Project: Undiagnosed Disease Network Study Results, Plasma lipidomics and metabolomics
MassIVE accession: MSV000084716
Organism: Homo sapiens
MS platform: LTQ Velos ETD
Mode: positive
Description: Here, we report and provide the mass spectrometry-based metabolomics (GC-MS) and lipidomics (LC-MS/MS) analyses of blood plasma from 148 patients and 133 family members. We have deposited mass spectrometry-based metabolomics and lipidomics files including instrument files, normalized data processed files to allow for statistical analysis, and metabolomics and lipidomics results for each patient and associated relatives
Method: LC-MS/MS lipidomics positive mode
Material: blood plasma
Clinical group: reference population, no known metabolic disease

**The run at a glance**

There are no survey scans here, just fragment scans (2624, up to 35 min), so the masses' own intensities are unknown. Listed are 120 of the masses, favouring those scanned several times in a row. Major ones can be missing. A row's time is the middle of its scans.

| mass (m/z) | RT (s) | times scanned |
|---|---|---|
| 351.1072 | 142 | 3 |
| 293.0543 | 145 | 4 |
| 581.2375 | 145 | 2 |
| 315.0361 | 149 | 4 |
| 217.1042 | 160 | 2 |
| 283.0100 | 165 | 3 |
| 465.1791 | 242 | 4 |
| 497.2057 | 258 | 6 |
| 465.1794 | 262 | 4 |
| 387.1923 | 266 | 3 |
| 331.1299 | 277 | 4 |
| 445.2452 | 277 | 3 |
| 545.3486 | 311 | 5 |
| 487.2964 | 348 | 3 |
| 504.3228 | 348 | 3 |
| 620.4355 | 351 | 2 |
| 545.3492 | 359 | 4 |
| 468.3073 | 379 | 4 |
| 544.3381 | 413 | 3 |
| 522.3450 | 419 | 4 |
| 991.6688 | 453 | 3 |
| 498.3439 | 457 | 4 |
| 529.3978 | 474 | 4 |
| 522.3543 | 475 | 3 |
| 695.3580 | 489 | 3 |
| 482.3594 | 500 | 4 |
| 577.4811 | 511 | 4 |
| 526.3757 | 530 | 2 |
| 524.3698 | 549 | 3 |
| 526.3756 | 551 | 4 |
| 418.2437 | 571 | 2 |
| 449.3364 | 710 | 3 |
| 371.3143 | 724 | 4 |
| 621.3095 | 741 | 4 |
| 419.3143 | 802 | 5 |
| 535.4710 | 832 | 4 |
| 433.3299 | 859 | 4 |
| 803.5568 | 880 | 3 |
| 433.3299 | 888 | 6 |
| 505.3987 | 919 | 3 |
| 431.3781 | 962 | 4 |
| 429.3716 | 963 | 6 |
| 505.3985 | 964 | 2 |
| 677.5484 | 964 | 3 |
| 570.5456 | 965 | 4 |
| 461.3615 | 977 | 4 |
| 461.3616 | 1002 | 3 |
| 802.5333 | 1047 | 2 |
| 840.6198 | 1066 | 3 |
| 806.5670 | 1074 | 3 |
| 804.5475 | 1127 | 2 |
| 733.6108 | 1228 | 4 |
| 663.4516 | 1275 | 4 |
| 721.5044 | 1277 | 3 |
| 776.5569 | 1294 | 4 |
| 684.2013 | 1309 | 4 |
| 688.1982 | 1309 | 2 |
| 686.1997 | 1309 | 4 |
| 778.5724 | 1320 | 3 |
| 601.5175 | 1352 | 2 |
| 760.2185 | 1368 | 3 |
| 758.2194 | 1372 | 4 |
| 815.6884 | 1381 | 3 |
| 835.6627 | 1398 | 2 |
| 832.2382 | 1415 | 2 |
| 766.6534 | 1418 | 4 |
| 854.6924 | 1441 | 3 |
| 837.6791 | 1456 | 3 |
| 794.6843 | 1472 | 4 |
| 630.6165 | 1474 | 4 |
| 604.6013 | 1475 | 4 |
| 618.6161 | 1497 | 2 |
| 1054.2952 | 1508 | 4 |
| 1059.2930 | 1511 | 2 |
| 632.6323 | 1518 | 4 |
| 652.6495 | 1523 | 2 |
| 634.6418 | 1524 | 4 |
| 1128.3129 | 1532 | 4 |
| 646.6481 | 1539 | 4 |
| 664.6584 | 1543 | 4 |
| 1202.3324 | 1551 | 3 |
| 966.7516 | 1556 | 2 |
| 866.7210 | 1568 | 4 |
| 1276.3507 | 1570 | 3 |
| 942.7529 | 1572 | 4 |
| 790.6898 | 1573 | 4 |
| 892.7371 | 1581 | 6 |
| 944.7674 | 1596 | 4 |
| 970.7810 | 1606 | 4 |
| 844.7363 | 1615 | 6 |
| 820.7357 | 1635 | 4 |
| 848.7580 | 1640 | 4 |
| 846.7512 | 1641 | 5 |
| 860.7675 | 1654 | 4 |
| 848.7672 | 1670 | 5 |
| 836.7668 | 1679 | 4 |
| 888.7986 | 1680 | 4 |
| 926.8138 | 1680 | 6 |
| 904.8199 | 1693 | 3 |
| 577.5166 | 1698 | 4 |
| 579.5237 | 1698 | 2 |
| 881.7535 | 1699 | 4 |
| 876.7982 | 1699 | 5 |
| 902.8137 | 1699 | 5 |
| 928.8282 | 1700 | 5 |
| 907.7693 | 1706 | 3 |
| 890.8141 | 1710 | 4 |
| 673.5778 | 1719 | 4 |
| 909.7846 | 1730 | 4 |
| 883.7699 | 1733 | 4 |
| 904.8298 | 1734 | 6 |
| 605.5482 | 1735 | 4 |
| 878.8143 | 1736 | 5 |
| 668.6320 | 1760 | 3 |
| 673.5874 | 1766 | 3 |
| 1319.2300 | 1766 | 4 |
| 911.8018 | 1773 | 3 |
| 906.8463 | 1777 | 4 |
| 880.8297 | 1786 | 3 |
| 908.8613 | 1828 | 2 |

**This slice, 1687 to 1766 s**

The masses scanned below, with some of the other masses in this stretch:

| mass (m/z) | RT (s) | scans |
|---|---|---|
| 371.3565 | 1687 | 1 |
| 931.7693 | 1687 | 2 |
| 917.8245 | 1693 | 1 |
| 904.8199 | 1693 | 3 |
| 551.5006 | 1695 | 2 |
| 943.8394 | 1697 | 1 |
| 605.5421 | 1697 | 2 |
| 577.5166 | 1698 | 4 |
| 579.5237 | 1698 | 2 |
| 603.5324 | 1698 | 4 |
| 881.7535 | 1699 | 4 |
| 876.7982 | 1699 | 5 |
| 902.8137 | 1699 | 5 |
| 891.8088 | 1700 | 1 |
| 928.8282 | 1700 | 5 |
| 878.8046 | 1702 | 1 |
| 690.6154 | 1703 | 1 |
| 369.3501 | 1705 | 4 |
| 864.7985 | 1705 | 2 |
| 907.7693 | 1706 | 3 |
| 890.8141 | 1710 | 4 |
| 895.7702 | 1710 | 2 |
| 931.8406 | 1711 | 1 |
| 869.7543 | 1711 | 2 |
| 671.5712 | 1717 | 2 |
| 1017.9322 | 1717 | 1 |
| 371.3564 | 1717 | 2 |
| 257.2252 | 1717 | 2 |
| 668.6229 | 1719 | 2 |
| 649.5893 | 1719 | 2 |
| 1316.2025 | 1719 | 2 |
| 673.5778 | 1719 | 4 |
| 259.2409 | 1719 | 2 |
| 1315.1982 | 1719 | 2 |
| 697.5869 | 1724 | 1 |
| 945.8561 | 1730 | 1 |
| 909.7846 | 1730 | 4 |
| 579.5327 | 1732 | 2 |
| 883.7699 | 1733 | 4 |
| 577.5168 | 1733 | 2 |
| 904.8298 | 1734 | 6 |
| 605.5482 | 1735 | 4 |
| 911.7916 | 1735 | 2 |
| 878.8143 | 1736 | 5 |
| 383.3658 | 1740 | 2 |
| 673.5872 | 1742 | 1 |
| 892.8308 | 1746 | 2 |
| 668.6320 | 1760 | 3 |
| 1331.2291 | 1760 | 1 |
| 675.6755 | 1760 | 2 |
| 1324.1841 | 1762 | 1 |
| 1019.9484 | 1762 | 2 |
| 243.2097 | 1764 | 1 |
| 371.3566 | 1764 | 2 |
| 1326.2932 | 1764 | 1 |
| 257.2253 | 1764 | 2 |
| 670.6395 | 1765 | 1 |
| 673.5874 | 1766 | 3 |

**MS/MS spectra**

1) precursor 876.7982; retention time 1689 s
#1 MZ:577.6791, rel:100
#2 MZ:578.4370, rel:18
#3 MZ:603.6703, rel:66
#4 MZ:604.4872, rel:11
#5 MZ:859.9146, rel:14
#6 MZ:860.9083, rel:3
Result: The ion is C55H106NO6+. A better scan would help confirm this. Much of the strong signal is not assigned to this ion.

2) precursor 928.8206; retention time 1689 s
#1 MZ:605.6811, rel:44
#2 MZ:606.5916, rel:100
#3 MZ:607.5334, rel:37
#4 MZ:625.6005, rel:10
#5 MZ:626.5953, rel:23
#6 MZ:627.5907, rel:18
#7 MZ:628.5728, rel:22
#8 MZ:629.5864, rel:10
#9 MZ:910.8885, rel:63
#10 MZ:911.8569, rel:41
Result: Best ion formula, uncertain: C59H108NO6+. What was isolated is the M+2 isotope of that ion. (p = 0.83)

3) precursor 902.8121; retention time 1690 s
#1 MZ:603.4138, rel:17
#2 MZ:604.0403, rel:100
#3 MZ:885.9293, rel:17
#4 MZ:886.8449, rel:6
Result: The ion is C57H108NO6+. Much of the strong signal is not assigned to this ion.

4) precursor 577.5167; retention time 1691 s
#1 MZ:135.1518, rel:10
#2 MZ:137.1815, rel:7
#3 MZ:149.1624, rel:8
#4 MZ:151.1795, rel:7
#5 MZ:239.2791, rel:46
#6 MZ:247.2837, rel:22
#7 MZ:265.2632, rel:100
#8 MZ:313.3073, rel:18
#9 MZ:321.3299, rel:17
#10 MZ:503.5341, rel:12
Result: The ion is C37H69O4+. A better scan would help confirm this.

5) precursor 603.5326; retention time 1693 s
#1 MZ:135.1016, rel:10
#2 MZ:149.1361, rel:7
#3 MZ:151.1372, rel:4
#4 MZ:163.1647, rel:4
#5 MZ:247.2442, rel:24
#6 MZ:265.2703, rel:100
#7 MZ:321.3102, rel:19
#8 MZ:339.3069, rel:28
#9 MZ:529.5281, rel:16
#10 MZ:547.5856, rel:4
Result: Best ion formula, uncertain: C39H71O4+. A better scan would help confirm this.

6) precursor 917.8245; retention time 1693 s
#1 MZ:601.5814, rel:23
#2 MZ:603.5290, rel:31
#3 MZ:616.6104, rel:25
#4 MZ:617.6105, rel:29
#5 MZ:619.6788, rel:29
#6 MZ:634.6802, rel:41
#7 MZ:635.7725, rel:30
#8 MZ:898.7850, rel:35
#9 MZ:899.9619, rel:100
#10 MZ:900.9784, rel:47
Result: Best ion formula, uncertain: C57H109N2O6+. This ion alone may not settle the call.

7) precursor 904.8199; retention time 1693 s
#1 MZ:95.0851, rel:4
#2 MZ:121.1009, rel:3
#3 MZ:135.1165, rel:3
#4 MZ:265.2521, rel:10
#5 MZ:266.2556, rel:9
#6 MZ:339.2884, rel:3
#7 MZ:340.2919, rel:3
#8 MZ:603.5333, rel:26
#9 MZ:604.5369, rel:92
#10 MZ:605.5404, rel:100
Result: The ion is C57H108NO6+. What was isolated is the M+2 isotope of that ion.

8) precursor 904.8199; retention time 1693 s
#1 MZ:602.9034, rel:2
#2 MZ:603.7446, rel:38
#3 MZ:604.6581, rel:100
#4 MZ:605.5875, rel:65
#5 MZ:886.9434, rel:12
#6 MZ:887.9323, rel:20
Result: Best ion formula, uncertain: C57H108NO6+. What was isolated is the M+2 isotope of that ion.

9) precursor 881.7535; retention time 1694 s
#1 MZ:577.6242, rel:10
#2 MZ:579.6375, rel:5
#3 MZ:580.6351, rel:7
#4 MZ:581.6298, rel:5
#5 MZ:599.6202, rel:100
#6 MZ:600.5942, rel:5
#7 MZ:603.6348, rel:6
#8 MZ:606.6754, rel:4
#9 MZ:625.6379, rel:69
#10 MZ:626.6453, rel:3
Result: The ion is C55H102NaO6+. A better scan would help confirm this.

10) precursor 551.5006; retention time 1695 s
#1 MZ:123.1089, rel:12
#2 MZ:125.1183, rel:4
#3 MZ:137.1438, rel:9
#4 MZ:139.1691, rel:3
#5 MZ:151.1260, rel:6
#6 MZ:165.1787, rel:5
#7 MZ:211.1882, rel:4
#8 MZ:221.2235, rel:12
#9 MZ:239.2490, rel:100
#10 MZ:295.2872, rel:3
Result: Best ion formula, uncertain: C35H67O4+. A better scan would help confirm this.

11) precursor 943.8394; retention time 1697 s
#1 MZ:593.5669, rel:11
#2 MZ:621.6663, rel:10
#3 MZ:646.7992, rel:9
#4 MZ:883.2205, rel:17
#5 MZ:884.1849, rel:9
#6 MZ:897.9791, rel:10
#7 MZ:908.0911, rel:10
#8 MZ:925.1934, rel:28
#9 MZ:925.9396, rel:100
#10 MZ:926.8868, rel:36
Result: Best ion formula, uncertain: C59H111N2O6+. This ion alone may not settle the call.

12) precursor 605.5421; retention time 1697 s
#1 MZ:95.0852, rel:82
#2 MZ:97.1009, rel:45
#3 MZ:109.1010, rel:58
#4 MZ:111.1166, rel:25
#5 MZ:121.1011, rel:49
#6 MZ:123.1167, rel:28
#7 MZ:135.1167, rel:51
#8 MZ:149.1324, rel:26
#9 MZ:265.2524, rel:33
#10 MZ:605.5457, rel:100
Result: Fragments with one fitting formula: 149.1324 C11H17+, 135.1167 C10H15+, 123.1167 C9H15+, 121.1011 C9H13+, 111.1166 C8H15+, 109.1010 C8H13+, 97.1009 C7H13+, 95.0852 C7H11+. No confident formula. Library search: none.

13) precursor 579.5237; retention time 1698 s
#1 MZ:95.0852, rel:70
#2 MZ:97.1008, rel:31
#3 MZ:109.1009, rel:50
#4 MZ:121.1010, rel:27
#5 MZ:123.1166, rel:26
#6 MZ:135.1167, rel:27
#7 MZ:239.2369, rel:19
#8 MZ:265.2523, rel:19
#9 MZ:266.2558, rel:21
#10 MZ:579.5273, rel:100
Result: Fragments with one fitting formula: 135.1167 C10H15+, 123.1166 C9H15+, 121.1010 C9H13+, 109.1009 C8H13+, 97.1008 C7H13+, 95.0852 C7H11+. Candidate ion formulas, none certain: C39H67N2O+ 0.11. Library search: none.

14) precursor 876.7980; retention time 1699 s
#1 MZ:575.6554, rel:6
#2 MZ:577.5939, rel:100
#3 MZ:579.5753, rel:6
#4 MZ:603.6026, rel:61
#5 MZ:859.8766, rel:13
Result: The ion is C55H106NO6+. A better scan would help confirm this.

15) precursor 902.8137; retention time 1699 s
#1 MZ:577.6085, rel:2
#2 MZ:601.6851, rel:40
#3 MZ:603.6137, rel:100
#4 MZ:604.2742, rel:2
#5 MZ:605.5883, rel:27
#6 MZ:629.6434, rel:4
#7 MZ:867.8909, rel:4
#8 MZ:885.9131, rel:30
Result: Best ion formula, uncertain: C57H108NO6+.

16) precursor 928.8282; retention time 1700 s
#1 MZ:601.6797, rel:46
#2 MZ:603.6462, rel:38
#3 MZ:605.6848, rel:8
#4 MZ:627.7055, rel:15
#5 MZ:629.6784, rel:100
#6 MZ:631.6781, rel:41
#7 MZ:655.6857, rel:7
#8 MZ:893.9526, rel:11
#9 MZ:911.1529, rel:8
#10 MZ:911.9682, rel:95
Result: Best ion formula, uncertain: C59H110NO6+.

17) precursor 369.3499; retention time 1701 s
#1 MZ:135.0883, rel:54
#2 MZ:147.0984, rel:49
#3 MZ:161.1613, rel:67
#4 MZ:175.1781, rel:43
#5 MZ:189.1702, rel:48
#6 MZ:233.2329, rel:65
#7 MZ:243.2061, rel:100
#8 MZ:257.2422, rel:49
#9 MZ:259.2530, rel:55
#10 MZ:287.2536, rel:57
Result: Best ion formula, uncertain: C27H45+. A better scan would help confirm this. Much of the strong signal is not assigned to this ion.

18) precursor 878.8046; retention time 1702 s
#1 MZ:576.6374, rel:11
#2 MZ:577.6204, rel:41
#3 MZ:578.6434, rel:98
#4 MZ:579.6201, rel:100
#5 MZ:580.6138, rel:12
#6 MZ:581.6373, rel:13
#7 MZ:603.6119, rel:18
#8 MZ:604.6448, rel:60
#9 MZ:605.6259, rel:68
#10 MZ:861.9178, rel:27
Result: Best ion formula, uncertain: C55H106NO6+. What was isolated is the M+2 isotope of that ion.

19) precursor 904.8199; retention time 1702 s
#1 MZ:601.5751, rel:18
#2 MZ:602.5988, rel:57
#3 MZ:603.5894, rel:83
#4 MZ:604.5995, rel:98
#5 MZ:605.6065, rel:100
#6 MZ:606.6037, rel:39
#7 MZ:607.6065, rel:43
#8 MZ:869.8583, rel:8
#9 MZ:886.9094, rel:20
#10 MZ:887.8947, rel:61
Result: Best ion formula, uncertain: C57H108NO6+. What was isolated is the M+2 isotope of that ion. (p = 0.69)

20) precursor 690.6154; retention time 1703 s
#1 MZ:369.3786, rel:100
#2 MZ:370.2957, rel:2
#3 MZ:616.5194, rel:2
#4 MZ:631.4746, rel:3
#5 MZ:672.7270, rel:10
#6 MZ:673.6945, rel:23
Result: Best ion formula, uncertain: C47H80NO2+. A better scan would help confirm this. Much of the strong signal is not assigned to this ion.

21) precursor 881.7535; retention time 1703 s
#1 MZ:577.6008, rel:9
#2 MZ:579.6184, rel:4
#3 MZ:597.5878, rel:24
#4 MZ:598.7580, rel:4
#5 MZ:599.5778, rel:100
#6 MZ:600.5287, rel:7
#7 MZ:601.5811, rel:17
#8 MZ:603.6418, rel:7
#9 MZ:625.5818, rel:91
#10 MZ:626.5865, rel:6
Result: The ion is C55H102NaO6+. A better scan would help confirm this.

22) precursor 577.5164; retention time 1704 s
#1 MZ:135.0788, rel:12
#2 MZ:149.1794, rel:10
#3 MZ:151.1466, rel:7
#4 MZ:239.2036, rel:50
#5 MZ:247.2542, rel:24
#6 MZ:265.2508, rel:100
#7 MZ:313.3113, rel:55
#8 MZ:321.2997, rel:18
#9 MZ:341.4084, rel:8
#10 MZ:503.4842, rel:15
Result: Best ion formula, uncertain: C37H69O4+.

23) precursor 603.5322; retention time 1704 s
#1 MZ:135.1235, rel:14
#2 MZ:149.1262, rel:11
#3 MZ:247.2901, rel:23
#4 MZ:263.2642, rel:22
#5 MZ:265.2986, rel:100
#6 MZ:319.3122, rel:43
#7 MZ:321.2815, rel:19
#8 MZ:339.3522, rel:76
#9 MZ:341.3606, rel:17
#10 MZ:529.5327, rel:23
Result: Best ion formula, uncertain: C39H71O4+.

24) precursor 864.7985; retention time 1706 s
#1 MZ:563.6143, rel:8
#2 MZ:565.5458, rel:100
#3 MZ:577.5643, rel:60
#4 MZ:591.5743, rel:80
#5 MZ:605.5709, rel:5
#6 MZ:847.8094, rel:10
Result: The ion is C54H106NO6+. A better scan would help confirm this.

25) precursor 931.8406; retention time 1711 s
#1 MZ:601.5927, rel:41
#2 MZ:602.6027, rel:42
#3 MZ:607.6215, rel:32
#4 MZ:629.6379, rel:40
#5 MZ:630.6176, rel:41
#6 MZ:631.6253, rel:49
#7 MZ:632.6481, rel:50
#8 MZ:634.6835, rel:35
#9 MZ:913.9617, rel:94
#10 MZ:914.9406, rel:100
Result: Best ion formula, uncertain: C58H111N2O6+. This ion alone may not settle the call.

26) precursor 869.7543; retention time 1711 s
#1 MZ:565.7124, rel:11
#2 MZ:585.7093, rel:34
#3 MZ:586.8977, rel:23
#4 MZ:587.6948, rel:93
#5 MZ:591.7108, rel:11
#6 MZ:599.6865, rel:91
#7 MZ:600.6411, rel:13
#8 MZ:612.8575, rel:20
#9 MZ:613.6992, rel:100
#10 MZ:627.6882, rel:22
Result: The ion is C54H102NaO6+. A better scan would help confirm this.

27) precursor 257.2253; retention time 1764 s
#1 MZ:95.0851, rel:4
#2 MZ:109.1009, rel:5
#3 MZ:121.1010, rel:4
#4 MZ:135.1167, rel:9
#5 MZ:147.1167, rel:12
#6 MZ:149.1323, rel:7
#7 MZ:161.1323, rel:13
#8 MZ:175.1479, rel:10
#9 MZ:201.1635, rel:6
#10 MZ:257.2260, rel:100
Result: The ion is C19H29+. (p = 1.00). Likely class: Steroids and steroid derivatives.
Assigned peaks:
m/z 257.2260 C19H29+ (precursor)
m/z 201.1635 C15H21+
m/z 175.1479 C13H19+
m/z 161.1323 C12H17+
m/z 149.1323 C11H17+
m/z 147.1167 C11H15+
m/z 135.1167 C10H15+
m/z 121.1010 C9H13+
m/z 109.1009 C8H13+
m/z 95.0851 C7H11+

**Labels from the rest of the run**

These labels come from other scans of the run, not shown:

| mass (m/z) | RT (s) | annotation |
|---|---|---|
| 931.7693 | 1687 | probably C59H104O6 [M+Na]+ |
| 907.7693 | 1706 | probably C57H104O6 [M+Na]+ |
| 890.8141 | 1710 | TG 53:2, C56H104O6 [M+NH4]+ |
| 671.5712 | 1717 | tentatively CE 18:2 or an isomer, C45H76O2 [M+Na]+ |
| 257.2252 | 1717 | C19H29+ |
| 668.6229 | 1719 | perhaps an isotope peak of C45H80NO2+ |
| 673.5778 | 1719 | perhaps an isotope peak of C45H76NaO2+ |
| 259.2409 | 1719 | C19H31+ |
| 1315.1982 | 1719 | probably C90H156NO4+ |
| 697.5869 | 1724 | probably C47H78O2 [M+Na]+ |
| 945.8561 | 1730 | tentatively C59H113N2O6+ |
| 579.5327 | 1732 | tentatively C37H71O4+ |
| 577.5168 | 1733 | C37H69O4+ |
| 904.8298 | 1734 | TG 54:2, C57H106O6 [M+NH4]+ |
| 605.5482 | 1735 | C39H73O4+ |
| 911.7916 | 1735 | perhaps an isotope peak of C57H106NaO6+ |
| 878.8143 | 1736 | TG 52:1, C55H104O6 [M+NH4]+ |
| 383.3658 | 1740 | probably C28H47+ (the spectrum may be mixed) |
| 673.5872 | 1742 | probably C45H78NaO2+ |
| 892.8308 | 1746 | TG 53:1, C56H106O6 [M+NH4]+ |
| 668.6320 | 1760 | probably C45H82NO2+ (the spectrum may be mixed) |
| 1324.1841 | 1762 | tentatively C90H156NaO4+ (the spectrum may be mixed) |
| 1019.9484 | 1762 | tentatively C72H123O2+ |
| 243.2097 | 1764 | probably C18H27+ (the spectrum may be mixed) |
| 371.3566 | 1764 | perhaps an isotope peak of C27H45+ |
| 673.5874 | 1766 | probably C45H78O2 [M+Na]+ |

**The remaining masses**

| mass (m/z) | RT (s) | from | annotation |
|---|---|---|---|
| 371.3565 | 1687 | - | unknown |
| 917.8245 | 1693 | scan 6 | tentatively C57H109N2O6+ |
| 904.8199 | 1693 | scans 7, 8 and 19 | perhaps an isotope peak of C57H108NO6+ |
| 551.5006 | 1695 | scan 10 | tentatively C35H67O4+ |
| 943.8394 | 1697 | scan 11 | tentatively C59H111N2O6+ |
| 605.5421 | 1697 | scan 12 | unknown |
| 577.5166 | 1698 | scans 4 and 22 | probably C37H69O4+ |
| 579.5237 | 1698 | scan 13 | unknown |
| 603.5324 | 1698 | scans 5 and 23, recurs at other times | tentatively C39H71O4+ (perhaps background, or a peak's tail) |
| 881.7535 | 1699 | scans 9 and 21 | probably C55H102NaO6+ |
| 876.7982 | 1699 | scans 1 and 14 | probably C55H106NO6+ (the spectrum may be mixed) |
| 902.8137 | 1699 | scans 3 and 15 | probably C57H108NO6+ (the spectrum may be mixed) |
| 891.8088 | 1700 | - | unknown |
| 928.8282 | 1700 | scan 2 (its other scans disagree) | perhaps an isotope peak of C59H108NO6+ |
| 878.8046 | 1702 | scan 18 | perhaps an isotope peak of C55H106NO6+ |
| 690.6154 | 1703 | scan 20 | tentatively C47H80NO2+ (the spectrum may be mixed) |
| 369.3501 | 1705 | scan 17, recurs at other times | tentatively C27H45+ (the spectrum may be mixed) (perhaps background, or a peak's tail) |
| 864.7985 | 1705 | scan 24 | probably C54H106NO6+ |
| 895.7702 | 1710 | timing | probably [M+Na]+ of the molecule that gives 890.8141 (TG 53:2) |
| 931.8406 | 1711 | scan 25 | tentatively C58H111N2O6+ |
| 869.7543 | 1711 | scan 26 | probably C54H102NaO6+ |
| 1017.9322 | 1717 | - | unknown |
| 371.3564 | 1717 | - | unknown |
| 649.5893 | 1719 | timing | probably [M+H]+ of the molecule that gives 671.5712 (tentatively CE 18:2 or an isomer) |
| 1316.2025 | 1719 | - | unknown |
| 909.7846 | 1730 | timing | probably [M+Na]+ of the molecule that gives 904.8298 (TG 54:2) |
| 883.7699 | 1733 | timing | probably [M+Na]+ of the molecule that gives 878.8143 (TG 52:1) |
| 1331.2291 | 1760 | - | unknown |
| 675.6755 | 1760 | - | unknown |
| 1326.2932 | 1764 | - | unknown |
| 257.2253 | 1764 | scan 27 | C19H29+ |
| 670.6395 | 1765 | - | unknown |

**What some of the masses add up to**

- At 1710 s, 2 masses probably come from one molecule, TG 53:2 (C56H104O6): 890.8141 [M+NH4]+ and 895.7702 [M+Na]+.
- At 1717 s, 2 masses probably come from one molecule, tentatively CE 18:2 or an isomer (C45H76O2): 671.5712 [M+Na]+ and 649.5893 [M+H]+.
- At 1734 s, 2 masses probably come from one molecule, TG 54:2 (C57H106O6): 904.8298 [M+NH4]+ and 909.7846 [M+Na]+.
- At 1736 s, 2 masses probably come from one molecule, TG 52:1 (C55H104O6): 878.8143 [M+NH4]+ and 883.7699 [M+Na]+.